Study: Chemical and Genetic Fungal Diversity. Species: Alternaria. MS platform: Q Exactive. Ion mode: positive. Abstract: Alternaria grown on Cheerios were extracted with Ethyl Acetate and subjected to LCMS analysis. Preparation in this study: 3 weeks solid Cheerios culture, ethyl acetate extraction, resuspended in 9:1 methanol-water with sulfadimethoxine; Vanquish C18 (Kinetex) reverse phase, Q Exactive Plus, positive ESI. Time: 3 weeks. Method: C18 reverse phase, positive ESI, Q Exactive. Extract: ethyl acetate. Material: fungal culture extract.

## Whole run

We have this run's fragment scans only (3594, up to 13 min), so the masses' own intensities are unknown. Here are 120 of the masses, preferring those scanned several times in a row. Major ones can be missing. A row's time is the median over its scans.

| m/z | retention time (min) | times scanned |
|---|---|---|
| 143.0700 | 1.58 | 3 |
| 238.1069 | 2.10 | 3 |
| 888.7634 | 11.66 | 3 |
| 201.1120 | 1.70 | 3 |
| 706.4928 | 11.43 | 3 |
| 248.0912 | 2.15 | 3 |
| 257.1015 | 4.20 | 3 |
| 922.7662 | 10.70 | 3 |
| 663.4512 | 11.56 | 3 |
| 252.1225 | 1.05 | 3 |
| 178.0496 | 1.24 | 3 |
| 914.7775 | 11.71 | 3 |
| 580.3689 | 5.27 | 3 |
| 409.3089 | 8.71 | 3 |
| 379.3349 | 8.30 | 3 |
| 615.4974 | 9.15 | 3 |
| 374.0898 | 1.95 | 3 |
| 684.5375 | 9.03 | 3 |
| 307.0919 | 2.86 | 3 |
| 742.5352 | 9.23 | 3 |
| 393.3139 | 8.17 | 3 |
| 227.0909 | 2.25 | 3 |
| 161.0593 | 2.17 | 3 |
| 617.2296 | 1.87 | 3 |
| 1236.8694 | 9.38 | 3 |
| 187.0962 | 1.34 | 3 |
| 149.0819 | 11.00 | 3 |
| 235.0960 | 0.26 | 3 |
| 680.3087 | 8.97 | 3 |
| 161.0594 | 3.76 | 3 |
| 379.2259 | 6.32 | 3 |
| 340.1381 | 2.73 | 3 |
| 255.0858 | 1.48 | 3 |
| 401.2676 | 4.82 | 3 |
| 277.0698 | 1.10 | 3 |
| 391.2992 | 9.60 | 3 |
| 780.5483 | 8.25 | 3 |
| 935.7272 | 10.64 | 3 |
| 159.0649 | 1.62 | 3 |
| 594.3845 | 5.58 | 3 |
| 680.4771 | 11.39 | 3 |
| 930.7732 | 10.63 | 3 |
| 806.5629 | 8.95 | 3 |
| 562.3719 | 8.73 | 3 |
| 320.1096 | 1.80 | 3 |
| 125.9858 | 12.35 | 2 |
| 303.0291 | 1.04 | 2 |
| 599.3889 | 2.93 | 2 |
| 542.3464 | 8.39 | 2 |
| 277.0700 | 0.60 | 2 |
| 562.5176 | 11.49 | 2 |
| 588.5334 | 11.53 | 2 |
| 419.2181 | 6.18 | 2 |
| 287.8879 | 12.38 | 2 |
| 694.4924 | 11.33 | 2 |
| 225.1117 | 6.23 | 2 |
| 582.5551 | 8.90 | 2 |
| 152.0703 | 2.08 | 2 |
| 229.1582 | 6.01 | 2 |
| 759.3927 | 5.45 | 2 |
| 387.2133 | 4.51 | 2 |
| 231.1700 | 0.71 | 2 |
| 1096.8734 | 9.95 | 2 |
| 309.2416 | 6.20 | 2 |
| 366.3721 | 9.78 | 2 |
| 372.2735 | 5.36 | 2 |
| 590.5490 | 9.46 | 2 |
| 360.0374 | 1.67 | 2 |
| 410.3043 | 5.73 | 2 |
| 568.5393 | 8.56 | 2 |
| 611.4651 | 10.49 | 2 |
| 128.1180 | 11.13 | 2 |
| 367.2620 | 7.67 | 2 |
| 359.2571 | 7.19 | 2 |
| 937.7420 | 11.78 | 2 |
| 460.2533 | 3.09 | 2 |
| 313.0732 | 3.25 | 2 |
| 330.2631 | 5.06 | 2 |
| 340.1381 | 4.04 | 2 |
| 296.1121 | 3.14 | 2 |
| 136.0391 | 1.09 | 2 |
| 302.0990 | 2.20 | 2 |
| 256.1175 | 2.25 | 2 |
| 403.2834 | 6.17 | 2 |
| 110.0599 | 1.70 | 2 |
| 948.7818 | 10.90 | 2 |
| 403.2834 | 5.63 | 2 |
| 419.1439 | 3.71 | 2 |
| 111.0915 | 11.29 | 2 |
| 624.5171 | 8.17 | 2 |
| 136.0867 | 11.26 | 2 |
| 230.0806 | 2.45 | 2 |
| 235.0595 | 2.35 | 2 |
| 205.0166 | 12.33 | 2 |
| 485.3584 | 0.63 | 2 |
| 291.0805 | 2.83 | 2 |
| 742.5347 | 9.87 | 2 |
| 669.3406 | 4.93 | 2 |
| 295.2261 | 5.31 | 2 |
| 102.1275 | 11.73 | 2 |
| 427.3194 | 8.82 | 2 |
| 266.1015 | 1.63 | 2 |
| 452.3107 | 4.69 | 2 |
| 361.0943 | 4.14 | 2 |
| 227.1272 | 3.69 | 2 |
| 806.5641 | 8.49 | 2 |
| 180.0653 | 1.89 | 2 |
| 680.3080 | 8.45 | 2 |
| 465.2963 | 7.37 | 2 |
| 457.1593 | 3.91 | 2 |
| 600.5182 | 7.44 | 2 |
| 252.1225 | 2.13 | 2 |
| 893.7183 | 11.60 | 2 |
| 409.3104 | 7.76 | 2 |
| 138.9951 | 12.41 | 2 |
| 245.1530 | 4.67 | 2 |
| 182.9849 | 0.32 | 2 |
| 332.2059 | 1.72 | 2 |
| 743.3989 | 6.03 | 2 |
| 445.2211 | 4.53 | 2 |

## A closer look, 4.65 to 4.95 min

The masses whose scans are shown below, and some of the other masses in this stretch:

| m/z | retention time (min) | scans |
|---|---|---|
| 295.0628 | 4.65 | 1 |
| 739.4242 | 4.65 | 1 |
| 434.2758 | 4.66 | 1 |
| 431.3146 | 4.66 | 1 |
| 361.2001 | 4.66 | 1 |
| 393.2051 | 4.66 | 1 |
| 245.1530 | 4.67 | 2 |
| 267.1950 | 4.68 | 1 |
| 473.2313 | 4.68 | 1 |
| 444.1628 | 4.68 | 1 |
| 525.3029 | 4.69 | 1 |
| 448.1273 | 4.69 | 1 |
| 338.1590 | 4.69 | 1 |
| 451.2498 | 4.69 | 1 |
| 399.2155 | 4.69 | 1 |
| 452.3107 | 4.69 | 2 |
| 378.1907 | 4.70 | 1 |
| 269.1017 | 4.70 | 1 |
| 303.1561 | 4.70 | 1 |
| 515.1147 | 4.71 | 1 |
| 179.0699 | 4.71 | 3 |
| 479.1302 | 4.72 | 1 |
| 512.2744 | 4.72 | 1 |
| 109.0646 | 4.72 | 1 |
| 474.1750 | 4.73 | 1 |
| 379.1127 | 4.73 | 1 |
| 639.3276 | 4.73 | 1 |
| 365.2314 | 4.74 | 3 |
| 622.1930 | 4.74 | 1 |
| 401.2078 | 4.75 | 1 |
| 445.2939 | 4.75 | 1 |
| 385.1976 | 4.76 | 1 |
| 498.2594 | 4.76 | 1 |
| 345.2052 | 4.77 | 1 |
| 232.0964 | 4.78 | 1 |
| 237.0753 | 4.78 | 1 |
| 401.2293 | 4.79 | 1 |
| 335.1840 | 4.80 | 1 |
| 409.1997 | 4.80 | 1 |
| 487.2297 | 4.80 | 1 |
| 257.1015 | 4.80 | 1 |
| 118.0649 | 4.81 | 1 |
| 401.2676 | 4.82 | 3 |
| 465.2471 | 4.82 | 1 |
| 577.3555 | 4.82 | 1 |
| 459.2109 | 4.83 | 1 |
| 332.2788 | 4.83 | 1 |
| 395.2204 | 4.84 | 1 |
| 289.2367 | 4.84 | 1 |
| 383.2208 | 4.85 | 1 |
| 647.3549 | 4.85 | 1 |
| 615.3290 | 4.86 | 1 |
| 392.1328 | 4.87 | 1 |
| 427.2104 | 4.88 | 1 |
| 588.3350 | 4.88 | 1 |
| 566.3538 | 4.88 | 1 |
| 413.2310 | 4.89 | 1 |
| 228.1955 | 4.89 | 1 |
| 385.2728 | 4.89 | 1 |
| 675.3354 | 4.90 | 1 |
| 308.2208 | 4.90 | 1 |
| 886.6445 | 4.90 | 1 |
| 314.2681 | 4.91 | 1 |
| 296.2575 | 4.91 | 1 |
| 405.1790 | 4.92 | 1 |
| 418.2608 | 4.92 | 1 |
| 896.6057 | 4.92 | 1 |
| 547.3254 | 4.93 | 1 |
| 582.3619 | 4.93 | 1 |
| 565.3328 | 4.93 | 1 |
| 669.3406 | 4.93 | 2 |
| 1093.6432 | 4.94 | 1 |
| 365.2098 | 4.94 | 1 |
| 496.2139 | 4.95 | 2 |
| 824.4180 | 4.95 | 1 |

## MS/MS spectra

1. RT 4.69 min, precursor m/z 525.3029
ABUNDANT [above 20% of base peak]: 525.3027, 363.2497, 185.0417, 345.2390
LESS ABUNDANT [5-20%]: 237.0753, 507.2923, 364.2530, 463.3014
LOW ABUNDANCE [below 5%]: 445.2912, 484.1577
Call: Likely formula C26H46O9 ([M+Na]+, ion C26H46NaO9+).
Annotated peaks: 525.3027 precursor | 507.2923 C26H44NaO8+ loss of H2O | 463.3014 C25H44NaO6+ loss of CH2O3 | 445.2912 C25H42NaO5+ loss of CH4O4 | 363.2497 C20H36NaO4+ | 345.2390 C20H34NaO3+ | 237.0753 C12H13O5+ | 185.0417 C6H10NaO5+

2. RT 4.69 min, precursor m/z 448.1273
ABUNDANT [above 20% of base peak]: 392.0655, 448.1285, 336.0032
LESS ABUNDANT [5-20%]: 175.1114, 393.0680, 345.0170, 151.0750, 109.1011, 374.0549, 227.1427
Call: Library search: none. Tentative formulas, best first: C18H28NO8P2+ 0.58. Assuming C18H28NO8P2+: peaks explained: 392.0655 C14H20NO8P2+, 374.0549 C14H18NO7P2+, 336.0032 C10H12NO8P2+, 227.1427 C16H19O+, 175.1114 C12H15O+, 151.0750 C9H11O2+, 109.1011 C8H13+. Losses from the precursor: C4H8 to 392.0655.

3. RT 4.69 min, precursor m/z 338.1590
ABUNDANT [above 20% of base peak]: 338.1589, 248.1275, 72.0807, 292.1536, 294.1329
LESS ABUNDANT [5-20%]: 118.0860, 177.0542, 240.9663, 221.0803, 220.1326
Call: Ion formula C17H24NO6+; adduct and structure open.
Annotated peaks: 338.1589 precursor | 294.1329 C15H20NO5+ loss of C2H4O | 292.1536 C16H22NO4+ loss of CH2O2 | 248.1275 C14H18NO3+ loss of C3H6O3 | 221.0803 C12H13O4+ | 220.1326 C13H18NO2+ | 177.0542 C10H9O3+ | 118.0860 C5H12NO2+ | 72.0807 C4H10N+

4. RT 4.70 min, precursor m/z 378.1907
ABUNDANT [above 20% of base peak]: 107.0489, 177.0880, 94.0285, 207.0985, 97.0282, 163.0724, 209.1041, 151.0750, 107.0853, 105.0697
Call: Tentative composition C20H28NO6+. A better scan would help confirm this.
Annotated peaks: 209.1041 C11H15NO3+• | 151.0750 C9H11O2+ | 107.0853 C8H11+ | 107.0489 C7H7O+ | 105.0697 C8H9+ | 97.0282 C5H5O2+ | 94.0285 C5H4NO+

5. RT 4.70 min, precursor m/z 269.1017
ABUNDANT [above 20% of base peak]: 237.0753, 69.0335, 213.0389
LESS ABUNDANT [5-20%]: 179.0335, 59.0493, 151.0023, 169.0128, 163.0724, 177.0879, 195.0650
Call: Tentative composition C13H17O6+.
Annotated peaks: 237.0753 C12H13O5+ loss of CH4O | 213.0389 C9H9O6+ loss of C4H8 | 195.0650 C10H11O4+ loss of C3H6O2 | 179.0335 C9H7O4+ loss of C4H10O2 | 169.0128 C7H5O5+ | 69.0335 C4H5O+ | 59.0493 C3H7O+

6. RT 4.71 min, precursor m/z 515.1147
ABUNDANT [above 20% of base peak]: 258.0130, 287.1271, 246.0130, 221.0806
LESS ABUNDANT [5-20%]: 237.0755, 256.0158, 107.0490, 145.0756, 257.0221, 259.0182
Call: Tentative composition C23H24NaO12+.
Annotated peaks: 287.1271 C17H19O4+ | 258.0130 C11H7NaO6+• | 246.0130 C10H7NaO6+• | 237.0755 C12H13O5+ | 221.0806 C12H13O4+ | 107.0490 C7H7O+

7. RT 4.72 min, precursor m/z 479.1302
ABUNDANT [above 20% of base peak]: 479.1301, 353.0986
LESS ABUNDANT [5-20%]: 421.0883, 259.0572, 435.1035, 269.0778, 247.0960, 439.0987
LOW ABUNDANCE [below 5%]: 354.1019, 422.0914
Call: Tentative composition C24H24NaO9+.
Ranked candidates for C24H24O9 [M+Na]+: COc1cc(C2C3=C(COC3=O)OC(C)(C)Oc3cc4c(cc32)OCO4)cc(OC)c1OC: 0.38 | other: 0.62
Annotated peaks: 479.1301 precursor | 439.0987 C21H20NaO9+ loss of C3H4 | 435.1035 C22H20NaO8+ loss of C2H4O | 421.0883 C21H18NaO8+ loss of C3H6O | 353.0986 C18H18NaO6+ | 269.0778 C14H14NaO4+ | 259.0572 C12H12NaO5+ | 247.0960 C14H15O4+

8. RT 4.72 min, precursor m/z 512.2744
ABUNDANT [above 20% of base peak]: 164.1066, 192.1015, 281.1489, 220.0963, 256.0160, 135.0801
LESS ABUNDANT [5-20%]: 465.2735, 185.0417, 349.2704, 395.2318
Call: Likely formula C28H37N3O6 ([M+H]+, ion C28H38N3O6+).
Annotated peaks: 395.2318 C24H31N2O3+ | 281.1489 C14H21N2O4+ | 220.0963 C12H14NO3+ | 192.1015 C11H14NO2+ | 164.1066 C10H14NO+ | 135.0801 C9H11O+

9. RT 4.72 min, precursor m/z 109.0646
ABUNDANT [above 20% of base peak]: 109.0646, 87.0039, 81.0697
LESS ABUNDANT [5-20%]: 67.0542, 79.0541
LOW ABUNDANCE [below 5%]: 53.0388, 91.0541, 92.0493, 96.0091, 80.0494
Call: Ion formula C7H9O+; adduct and structure open. Possibly formed in the source.
Annotated peaks: 109.0646 precursor | 91.0541 C7H7+ loss of H2O | 81.0697 C6H9+ loss of CO | 79.0541 C6H7+ loss of CH2O | 67.0542 C5H7+ loss of C2H2O | 53.0388 C4H5+ loss of C3H4O

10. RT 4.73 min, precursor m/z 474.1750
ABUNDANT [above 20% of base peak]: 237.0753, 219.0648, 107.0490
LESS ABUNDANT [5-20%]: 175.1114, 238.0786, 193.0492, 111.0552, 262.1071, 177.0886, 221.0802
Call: Tentative composition C24H28NO9+.
Annotated peaks: 262.1071 C14H16NO4+ | 237.0753 C12H13O5+ | 221.0802 C12H13O4+ | 219.0648 C12H11O4+ | 193.0492 C10H9O4+ | 175.1114 C12H15O+ | 107.0490 C7H7O+

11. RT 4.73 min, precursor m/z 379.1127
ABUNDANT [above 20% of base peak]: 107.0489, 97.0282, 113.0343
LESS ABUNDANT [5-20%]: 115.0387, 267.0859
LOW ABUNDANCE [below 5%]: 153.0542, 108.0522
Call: Likely formula C17H18N2O8 ([M+H]+, ion C17H19N2O8+).
Annotated peaks: 267.0859 C13H15O6+ | 153.0542 C8H9O3+ | 113.0343 C4H5N2O2+ | 107.0489 C7H7O+ | 97.0282 C5H5O2+

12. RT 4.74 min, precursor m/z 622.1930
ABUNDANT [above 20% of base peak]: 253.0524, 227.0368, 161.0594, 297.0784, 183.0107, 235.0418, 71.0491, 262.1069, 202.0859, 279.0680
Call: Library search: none. Formula: undetermined. Fragments with one fitting formula: 71.0491 C4H7O+.

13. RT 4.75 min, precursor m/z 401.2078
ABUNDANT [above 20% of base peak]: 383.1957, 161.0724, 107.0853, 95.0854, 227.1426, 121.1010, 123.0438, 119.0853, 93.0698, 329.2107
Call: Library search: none. Tentative formulas, best first: C14H35N4O5P2+ 0.09. Fragments with one fitting formula: 123.0438 C7H7O2+, 121.1010 C9H13+, 119.0853 C9H11+, 107.0853 C8H11+, 95.0854 C7H11+, 93.0698 C7H9+.

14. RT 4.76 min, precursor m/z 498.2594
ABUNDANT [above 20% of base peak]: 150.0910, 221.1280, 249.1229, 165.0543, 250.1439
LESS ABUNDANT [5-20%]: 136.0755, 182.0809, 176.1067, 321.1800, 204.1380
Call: Likely formula C27H35N3O6 ([M+H]+, ion C27H36N3O6+).
Ranked candidates for C27H35N3O6 [M+H]+: COc1ccc(CC(N)C(=O)NC(C)C(=O)NC(Cc2ccc(OCC=C(C)C)cc2)C(=O)O)cc1 (in silico): 0.11 | other: 0.89
Annotated peaks: 321.1800 C17H25N2O4+ | 250.1439 C14H20NO3+ | 249.1229 C13H17N2O3+ | 221.1280 C12H17N2O2+ | 204.1380 C13H18NO+ | 182.0809 C9H12NO3+ | 176.1067 C11H14NO+ | 165.0543 C9H9O3+ | 150.0910 C9H12NO+ | 136.0755 C8H10NO+

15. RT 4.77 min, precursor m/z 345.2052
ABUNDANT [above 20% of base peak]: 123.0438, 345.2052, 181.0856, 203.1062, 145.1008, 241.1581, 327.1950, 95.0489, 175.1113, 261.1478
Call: Ion formula C21H29O4+; adduct and structure open.
Annotated peaks: 345.2052 precursor | 327.1950 C21H27O3+ loss of H2O | 261.1478 C16H21O3+ loss of C5H8O | 241.1581 C17H21O+ | 203.1062 C13H15O2+ | 181.0856 C10H13O3+ | 175.1113 C12H15O+ | 145.1008 C11H13+ | 123.0438 C7H7O2+ | 95.0489 C6H7O+

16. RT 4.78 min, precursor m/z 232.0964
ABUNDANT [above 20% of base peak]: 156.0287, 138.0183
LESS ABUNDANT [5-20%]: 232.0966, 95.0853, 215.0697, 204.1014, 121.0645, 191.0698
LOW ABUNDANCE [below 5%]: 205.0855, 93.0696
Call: Tentative composition C13H14NO3+.

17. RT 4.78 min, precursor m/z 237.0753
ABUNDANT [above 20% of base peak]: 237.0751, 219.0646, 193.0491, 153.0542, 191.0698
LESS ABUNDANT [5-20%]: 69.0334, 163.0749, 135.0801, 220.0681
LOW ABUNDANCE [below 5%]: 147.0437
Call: Ion formula C12H13O5+; adduct and structure open.
Annotated peaks: 237.0751 precursor | 219.0646 C12H11O4+ loss of H2O | 193.0491 C10H9O4+ loss of C2H4O | 191.0698 C11H11O3+ loss of CH2O2 | 163.0749 C10H11O2+ loss of C2H2O3 | 153.0542 C8H9O3+ loss of C4H4O2 | 147.0437 C9H7O2+ loss of C3H6O3 | 135.0801 C9H11O+ | 69.0334 C4H5O+

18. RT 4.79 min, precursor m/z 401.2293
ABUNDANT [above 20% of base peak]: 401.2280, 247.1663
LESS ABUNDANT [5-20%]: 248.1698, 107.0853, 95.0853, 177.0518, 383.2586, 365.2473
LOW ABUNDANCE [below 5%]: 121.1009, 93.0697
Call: Likely formula C22H34O5 ([M+Na]+, ion C22H34NaO5+).
Annotated peaks: 401.2280 precursor | 247.1663 C14H24NaO2+ | 177.0518 C8H10NaO3+ | 121.1009 C9H13+ | 107.0853 C8H11+ | 95.0853 C7H11+ | 93.0697 C7H9+

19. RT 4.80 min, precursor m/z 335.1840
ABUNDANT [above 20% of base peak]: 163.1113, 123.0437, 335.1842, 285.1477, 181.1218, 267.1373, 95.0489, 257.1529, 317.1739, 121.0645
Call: Ion formula C19H27O5+; adduct and structure open.
Annotated peaks: 335.1842 precursor | 317.1739 C19H25O4+ loss of H2O | 285.1477 C18H21O3+ | 267.1373 C18H19O2+ | 257.1529 C17H21O2+ loss of C2H6O3 | 181.1218 C11H17O2+ | 163.1113 C11H15O+ | 123.0437 C7H7O2+ | 121.0645 C8H9O+ | 95.0489 C6H7O+

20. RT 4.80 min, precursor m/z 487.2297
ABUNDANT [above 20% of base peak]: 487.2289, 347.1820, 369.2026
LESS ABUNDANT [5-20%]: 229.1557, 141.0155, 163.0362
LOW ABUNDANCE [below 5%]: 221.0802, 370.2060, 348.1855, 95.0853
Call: Tentative composition C25H36NaO8+.
Annotated peaks: 487.2289 precursor | 369.2026 C21H30NaO4+ | 347.1820 C18H28NaO5+ | 229.1557 C14H22NaO+ | 221.0802 C12H13O4+ | 163.0362 C7H8NaO3+ | 141.0155 C4H6NaO4+ | 95.0853 C7H11+

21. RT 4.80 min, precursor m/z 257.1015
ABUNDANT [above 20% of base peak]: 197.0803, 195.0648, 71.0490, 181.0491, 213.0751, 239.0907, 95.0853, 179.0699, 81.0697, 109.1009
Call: Likely formula C12H16O6 ([M+H]+, ion C12H17O6+).
Ranked candidates for C12H16O6 [M+H]+: CC(O)Cc1cc2c(c(=O)o1)C(O)C(O)C(C)O2: 0.38 | 3-butanoyl-6-(1,2-dihydroxypropyl)-4-hydroxypyran-2-one, CCCC(=O)c1c(O)cc(C(O)C(C)O)oc1=O: 0.04 | other: 0.58
Annotated peaks: 239.0907 C12H15O5+ loss of H2O | 213.0751 C10H13O5+ loss of C2H4O | 197.0803 C10H13O4+ loss of C2H4O2 | 195.0648 C10H11O4+ loss of C2H6O2 | 181.0491 C9H9O4+ loss of C3H8O2 | 179.0699 C10H11O3+ loss of C2H6O3 | 109.1009 C8H13+ | 95.0853 C7H11+ | 81.0697 C6H9+ | 71.0490 C4H7O+

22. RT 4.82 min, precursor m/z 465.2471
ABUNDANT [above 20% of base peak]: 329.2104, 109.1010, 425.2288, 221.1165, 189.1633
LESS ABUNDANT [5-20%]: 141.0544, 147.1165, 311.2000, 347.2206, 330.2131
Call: Ion formula C25H37O8+; adduct and structure open.
Annotated peaks: 347.2206 C21H31O4+ | 329.2104 C21H29O3+ | 311.2000 C21H27O2+ | 221.1165 C13H17O3+ | 189.1633 C14H21+ | 147.1165 C11H15+ | 141.0544 C7H9O3+ | 109.1010 C8H13+

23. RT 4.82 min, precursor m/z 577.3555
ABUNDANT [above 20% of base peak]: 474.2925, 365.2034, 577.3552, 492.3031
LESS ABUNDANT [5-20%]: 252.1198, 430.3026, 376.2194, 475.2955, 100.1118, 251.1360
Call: Likely formula C28H50N4O7 ([M+Na]+, ion C28H50N4NaO7+).
Annotated peaks: 577.3552 precursor | 492.3031 C24H43N3NaO6+ loss of C4H7NO | 474.2925 C24H41N3NaO5+ | 430.3026 C23H41N3NaO3+ | 376.2194 C18H31N3NaO4+ | 252.1198 C11H19NNaO4+ | 251.1360 C11H20N2NaO3+ | 100.1118 C6H14N+

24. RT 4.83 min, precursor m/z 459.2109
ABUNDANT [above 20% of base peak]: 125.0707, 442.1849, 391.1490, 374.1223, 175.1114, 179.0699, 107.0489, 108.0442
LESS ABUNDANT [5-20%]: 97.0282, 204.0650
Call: Tentative composition C24H31N2O7+.
Annotated peaks: 442.1849 C24H28NO7+ loss of NH3 | 391.1490 C19H23N2O7+ loss of C5H8 | 374.1223 C19H20NO7+ loss of C5H11N | 204.0650 C11H10NO3+ | 179.0699 C10H11O3+ | 175.1114 C12H15O+ | 125.0707 C6H9N2O+ | 108.0442 C6H6NO+ | 107.0489 C7H7O+ | 97.0282 C5H5O2+

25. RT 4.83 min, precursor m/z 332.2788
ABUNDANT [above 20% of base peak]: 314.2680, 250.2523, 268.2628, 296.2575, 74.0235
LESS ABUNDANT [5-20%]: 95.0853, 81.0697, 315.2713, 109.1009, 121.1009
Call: Likely formula C18H37NO4 ([M+H]+, ion C18H38NO4+).
Ranked candidates for C18H37NO4 [M+H]+: Simplifungin, CCCCCCC(O)CCCCCCCCC(O)C(N)C(=O)O: 0.10 | CCCCCCCCCCCCCC(O)CC(O)C(N)C(=O)O (in silico): 0.03 | other: 0.87
Annotated peaks: 314.2680 C18H36NO3+ loss of H2O | 296.2575 C18H34NO2+ loss of 2 H2O | 268.2628 C17H34NO+ loss of CH2O2 + H2O | 250.2523 C17H32N+ | 121.1009 C9H13+ | 109.1009 C8H13+ | 95.0853 C7H11+ | 81.0697 C6H9+ | 74.0235 C2H4NO2+

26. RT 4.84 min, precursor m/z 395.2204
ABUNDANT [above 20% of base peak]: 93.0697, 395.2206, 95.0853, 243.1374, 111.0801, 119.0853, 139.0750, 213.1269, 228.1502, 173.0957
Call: Ion formula C25H31O4+; adduct and structure open.
Annotated peaks: 395.2206 precursor | 243.1374 C16H19O2+ | 228.1502 C16H20O+• | 213.1269 C15H17O+ | 173.0957 C12H13O+ | 139.0750 C8H11O2+ | 119.0853 C9H11+ | 111.0801 C7H11O+ | 95.0853 C7H11+ | 93.0697 C7H9+

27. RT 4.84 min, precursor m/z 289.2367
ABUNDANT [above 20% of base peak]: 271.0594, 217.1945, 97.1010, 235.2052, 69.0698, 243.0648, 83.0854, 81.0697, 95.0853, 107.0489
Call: Ion formula C16H33O4+; adduct and structure open. Class: Fatty Acyls.
Annotated peaks: 235.2052 C16H27O+ loss of 3 H2O | 217.1945 C16H25+ | 107.0489 C7H7O+ | 97.1010 C7H13+ | 95.0853 C7H11+ | 83.0854 C6H11+ | 81.0697 C6H9+ | 69.0698 C5H9+

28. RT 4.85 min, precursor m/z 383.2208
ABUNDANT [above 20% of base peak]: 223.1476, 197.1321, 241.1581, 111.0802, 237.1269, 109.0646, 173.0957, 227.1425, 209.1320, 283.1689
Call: Ion formula C24H31O4+; adduct and structure open.
Annotated peaks: 283.1689 C19H23O2+ | 241.1581 C17H21O+ | 237.1269 C17H17O+ | 227.1425 C16H19O+ | 223.1476 C17H19+ | 209.1320 C16H17+ | 197.1321 C15H17+ | 173.0957 C12H13O+ | 111.0802 C7H11O+ | 109.0646 C7H9O+

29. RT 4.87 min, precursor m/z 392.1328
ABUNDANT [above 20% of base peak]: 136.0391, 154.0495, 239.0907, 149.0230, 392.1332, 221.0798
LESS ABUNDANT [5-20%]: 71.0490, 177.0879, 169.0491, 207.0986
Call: Likely formula C19H21NO8 ([M+H]+, ion C19H22NO8+).
Annotated peaks: 392.1332 precursor | 239.0907 C12H15O5+ | 221.0798 C12H13O4+ | 169.0491 C8H9O4+ | 154.0495 C7H8NO3+ | 149.0230 C8H5O3+ | 136.0391 C7H6NO2+ | 71.0490 C4H7O+

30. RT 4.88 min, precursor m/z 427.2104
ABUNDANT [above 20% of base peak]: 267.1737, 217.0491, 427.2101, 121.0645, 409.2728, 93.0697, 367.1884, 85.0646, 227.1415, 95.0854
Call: Ion formula C25H31O6+; adduct and structure open.
Annotated peaks: 427.2101 precursor | 367.1884 C23H27O4+ loss of C2H4O2 | 267.1737 C19H23O+ | 217.0491 C12H9O4+ | 121.0645 C8H9O+ | 95.0854 C7H11+ | 93.0697 C7H9+ | 85.0646 C5H9O+

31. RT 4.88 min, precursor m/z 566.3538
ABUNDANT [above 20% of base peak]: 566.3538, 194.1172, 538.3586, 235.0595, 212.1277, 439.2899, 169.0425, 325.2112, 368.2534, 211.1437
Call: Likely formula C28H47N5O7 ([M+H]+, ion C28H48N5O7+).
Ranked candidates for C28H47N5O7 [M+H]+: CCC(C)C1NC(=O)C2CCCN2C(=O)C(CC(C)C)OC(=O)CCNC(=O)C(C)NC(=O)C(C(C)C)NC1=O: 0.43 | CCC(C)C1NC(=O)C2CCCN2C(=O)C(C(C)CC)OC(=O)CCNC(=O)C(C)NC(=O)C(C(C)C)NC1=O: 0.05 | other: 0.52
Annotated peaks: 566.3538 precursor | 538.3586 C27H48N5O6+ loss of CO | 439.2899 C22H39N4O5+ | 368.2534 C19H34N3O4+ | 325.2112 C17H29N2O4+ | 235.0595 C12H11O5+ | 212.1277 C11H18NO3+ | 211.1437 C11H19N2O2+ | 194.1172 C11H16NO2+

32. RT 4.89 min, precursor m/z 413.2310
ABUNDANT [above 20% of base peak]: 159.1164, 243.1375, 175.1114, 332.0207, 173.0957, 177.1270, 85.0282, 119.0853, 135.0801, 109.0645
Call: Ion formula C25H33O5+; adduct and structure open.
Annotated peaks: 243.1375 C16H19O2+ | 177.1270 C12H17O+ | 175.1114 C12H15O+ | 173.0957 C12H13O+ | 159.1164 C12H15+ | 135.0801 C9H11O+ | 119.0853 C9H11+ | 109.0645 C7H9O+ | 85.0282 C4H5O2+

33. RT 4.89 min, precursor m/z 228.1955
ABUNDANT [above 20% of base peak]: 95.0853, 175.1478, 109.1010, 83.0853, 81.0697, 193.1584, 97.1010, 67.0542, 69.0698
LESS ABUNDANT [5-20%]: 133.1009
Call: Ion formula C13H26NO2+; adduct and structure open.
Annotated peaks: 193.1584 C13H21O+ loss of H2O + NH3 | 175.1478 C13H19+ loss of 2 H2O + NH3 | 133.1009 C10H13+ | 109.1010 C8H13+ | 97.1010 C7H13+ | 95.0853 C7H11+ | 83.0853 C6H11+ | 81.0697 C6H9+ | 69.0698 C5H9+ | 67.0542 C5H7+

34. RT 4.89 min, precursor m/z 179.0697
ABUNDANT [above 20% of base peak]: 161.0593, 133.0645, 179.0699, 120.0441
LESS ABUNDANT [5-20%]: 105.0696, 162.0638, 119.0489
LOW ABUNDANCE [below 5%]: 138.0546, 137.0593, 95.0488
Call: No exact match. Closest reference: 5-Methylmellein, Cc1ccc(O)c2c1CC(C)OC2=O ([M+H]+ 193.0859), shifted by -14.0157 (-CH2). Formula C10H10O3, [M+H]+. Treat the relationship as a lead only.
Annotated peaks: 179.0699 precursor | 161.0593 C10H9O2+ loss of H2O | 133.0645 C9H9O+ loss of CH2O2 | 105.0696 C8H9+ loss of C2H2O3

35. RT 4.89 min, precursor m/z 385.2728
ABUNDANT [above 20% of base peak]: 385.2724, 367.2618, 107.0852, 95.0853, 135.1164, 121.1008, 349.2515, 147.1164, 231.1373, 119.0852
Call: Ion formula C25H37O3+; adduct and structure open.
Annotated peaks: 385.2724 precursor | 367.2618 C25H35O2+ loss of H2O | 349.2515 C25H33O+ loss of 2 H2O | 231.1373 C15H19O2+ | 147.1164 C11H15+ | 135.1164 C10H15+ | 121.1008 C9H13+ | 119.0852 C9H11+ | 107.0852 C8H11+ | 95.0853 C7H11+

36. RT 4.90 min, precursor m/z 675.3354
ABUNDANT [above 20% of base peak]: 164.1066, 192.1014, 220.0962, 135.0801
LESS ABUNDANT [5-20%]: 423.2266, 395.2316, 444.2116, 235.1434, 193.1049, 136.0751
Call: Tentative composition C37H47N4O8+.
Annotated peaks: 444.2116 C23H30N3O6+ | 423.2266 C25H31N2O4+ | 395.2316 C24H31N2O3+ | 235.1434 C13H19N2O2+ | 220.0962 C12H14NO3+ | 192.1014 C11H14NO2+ | 164.1066 C10H14NO+ | 136.0751 C8H10NO+ | 135.0801 C9H11O+

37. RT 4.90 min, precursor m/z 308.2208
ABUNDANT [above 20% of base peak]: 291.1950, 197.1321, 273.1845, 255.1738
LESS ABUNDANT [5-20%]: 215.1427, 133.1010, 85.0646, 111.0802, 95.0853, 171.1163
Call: Ion formula C18H30NO3+; adduct and structure open.
Annotated peaks: 291.1950 C18H27O3+ loss of NH3 | 273.1845 C18H25O2+ loss of H2O + NH3 | 255.1738 C18H23O+ loss of 2 H2O + NH3 | 215.1427 C15H19O+ | 197.1321 C15H17+ | 133.1010 C10H13+ | 111.0802 C7H11O+ | 95.0853 C7H11+ | 85.0646 C5H9O+

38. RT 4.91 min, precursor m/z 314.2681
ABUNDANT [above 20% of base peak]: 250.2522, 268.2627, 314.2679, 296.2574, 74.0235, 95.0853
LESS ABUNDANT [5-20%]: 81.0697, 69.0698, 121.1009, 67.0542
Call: Comes out with scan 25, and together they fit one molecule, C18H37NO4, as [M+H]+ there and [M+H-H2O]+ here. So this ion is probably C18H36NO3+.
Annotated peaks: 314.2679 precursor | 296.2574 C18H34NO2+ loss of H2O | 268.2627 C17H34NO+ loss of CH2O2 | 250.2522 C17H32N+ loss of CH2O2 + H2O | 121.1009 C9H13+ | 95.0853 C7H11+ | 81.0697 C6H9+ | 74.0235 C2H4NO2+ | 69.0698 C5H9+ | 67.0542 C5H7+

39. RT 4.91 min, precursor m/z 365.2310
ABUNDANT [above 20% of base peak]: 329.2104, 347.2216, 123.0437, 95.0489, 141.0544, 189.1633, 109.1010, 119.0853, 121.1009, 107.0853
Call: Likely formula C21H32O5 ([M+H]+, ion C21H33O5+).
Annotated peaks: 347.2216 C21H31O4+ loss of H2O | 329.2104 C21H29O3+ loss of 2 H2O | 189.1633 C14H21+ | 141.0544 C7H9O3+ | 123.0437 C7H7O2+ | 121.1009 C9H13+ | 119.0853 C9H11+ | 109.1010 C8H13+ | 107.0853 C8H11+ | 95.0489 C6H7O+

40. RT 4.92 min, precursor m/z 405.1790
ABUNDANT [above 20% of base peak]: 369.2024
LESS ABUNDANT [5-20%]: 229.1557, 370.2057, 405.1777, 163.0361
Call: Likely formula C21H31ClO4 ([M+Na]+, ion C21H31ClNaO4+).
Annotated peaks: 405.1777 precursor | 369.2024 C21H30NaO4+ loss of HCl | 229.1557 C14H22NaO+ | 163.0361 C7H8NaO3+

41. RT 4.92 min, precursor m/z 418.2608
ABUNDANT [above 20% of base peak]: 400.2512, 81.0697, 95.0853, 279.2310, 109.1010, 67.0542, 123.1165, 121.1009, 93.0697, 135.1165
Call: Likely formula C21H39NO5S ([M+H]+, ion C21H40NO5S+).
Ranked candidates for C21H39NO5S [M+H]+: CCCCCC(O)C(CC=CCCCCCCCC(=O)O)SCC(N)C(=O)O (in silico): 0.12 | other: 0.88
Annotated peaks: 400.2512 C21H38NO4S+ loss of H2O | 279.2310 C18H31O2+ | 135.1165 C10H15+ | 123.1165 C9H15+ | 121.1009 C9H13+ | 109.1010 C8H13+ | 95.0853 C7H11+ | 93.0697 C7H9+ | 81.0697 C6H9+ | 67.0542 C5H7+

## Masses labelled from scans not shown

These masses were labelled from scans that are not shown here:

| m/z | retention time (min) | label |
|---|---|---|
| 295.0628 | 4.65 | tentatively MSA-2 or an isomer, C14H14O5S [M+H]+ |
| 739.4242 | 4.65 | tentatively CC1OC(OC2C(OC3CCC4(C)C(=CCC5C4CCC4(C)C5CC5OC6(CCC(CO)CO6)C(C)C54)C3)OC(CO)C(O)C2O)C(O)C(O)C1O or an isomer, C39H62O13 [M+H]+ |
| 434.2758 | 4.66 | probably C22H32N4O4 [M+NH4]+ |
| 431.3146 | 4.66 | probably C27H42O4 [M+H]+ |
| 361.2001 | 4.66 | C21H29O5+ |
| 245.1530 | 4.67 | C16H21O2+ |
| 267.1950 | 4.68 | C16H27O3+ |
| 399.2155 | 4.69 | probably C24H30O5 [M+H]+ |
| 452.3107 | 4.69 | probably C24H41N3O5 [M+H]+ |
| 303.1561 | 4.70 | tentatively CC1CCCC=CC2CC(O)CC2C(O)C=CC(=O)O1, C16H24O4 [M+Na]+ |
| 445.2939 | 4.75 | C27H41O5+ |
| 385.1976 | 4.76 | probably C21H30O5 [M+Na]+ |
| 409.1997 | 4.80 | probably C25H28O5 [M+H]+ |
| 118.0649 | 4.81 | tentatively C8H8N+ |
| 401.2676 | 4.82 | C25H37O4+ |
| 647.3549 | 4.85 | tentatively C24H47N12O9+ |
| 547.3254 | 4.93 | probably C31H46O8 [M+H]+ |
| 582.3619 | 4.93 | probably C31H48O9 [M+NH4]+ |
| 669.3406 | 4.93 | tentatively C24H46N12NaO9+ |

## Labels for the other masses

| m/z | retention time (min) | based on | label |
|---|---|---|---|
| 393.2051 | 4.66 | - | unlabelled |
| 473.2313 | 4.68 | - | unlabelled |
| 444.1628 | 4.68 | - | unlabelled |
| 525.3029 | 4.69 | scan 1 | probably C26H46O9 [M+Na]+ |
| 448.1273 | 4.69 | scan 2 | unlabelled |
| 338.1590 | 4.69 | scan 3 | C17H24NO6+ |
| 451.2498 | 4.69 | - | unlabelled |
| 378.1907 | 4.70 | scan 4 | tentatively C20H28NO6+ |
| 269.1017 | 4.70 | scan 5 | tentatively C13H17O6+ |
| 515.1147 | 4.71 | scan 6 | tentatively C23H24NaO12+ |
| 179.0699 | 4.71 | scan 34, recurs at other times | probably C10H10O3 [M+H]+ (perhaps background, or a peak's tail) |
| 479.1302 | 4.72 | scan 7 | tentatively C24H24NaO9+ |
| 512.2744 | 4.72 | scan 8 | probably C28H37N3O6 [M+H]+ |
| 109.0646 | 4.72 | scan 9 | C7H9O+ |
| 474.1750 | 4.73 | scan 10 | tentatively C24H28NO9+ |
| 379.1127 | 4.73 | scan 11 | probably C17H18N2O8 [M+H]+ |
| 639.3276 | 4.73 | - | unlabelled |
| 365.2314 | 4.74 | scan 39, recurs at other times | probably C21H32O5 [M+H]+ (perhaps background, or a peak's tail) |
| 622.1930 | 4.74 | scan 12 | unlabelled |
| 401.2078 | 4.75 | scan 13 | unlabelled |
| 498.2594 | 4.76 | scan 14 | probably C27H35N3O6 [M+H]+ |
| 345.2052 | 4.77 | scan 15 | C21H29O4+ |
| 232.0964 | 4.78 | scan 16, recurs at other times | tentatively C13H14NO3+ (perhaps background, or a peak's tail) |
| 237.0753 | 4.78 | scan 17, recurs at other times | C12H13O5+ (perhaps background, or a peak's tail) |
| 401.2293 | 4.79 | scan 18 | probably C22H34O5 [M+Na]+ |
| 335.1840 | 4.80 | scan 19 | C19H27O5+ |
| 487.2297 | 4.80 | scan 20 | tentatively C25H36NaO8+ |
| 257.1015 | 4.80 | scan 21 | probably C12H16O6 [M+H]+ |
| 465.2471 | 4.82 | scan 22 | C25H37O8+ |
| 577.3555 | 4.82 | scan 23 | probably C28H50N4O7 [M+Na]+ |
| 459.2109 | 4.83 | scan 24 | tentatively C24H31N2O7+ |
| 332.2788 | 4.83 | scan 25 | probably C18H37NO4 [M+H]+ |
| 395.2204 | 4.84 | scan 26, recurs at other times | C25H31O4+ (perhaps background, or a peak's tail) |
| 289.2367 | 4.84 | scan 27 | C16H33O4+ |
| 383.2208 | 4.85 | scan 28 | C24H31O4+ |
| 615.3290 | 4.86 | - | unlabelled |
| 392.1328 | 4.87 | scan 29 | probably C19H21NO8 [M+H]+ |
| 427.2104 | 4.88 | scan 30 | C25H31O6+ |
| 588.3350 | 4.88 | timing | probably [M+Na]+ of the molecule that gives 566.3538 (C28H47N5O7) |
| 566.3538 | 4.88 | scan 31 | probably C28H47N5O7 [M+H]+ |
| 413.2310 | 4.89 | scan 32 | C25H33O5+ |
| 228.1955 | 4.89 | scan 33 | C13H26NO2+ |
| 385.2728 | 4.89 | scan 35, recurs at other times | C25H37O3+ (perhaps background, or a peak's tail) |
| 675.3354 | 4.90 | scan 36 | tentatively C37H47N4O8+ |
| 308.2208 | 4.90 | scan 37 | C18H30NO3+ |
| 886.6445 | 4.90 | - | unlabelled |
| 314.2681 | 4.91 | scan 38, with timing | probably [M+H-H2O]+ of the molecule that gives 332.2788 (C18H37NO4) |
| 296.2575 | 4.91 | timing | probably [M+H-2H2O]+ of the molecule that gives 332.2788 (C18H37NO4) |
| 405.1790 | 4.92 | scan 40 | probably C21H31ClO4 [M+Na]+ |
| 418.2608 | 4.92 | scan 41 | probably C21H39NO5S [M+H]+ |
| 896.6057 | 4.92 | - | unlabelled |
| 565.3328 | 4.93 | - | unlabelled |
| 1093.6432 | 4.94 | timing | probably [2M+H]+ of the molecule that gives 547.3254 (C31H46O8) |
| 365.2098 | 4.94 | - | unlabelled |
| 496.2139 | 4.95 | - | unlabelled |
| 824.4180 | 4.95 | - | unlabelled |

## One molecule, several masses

- At 4.83 min, 3 masses probably come from one molecule, C18H37NO4: 332.2788 [M+H]+, 314.2681 [M+H-H2O]+ and 296.2575 [M+H-2H2O]+.
- At 4.88 min, 2 masses probably come from one molecule, C28H47N5O7: 566.3538 [M+H]+ and 588.3350 [M+Na]+.
- At 4.93 min, 2 masses probably come from one molecule, C31H46O8: 547.3254 [M+H]+ and 1093.6432 [2M+H]+.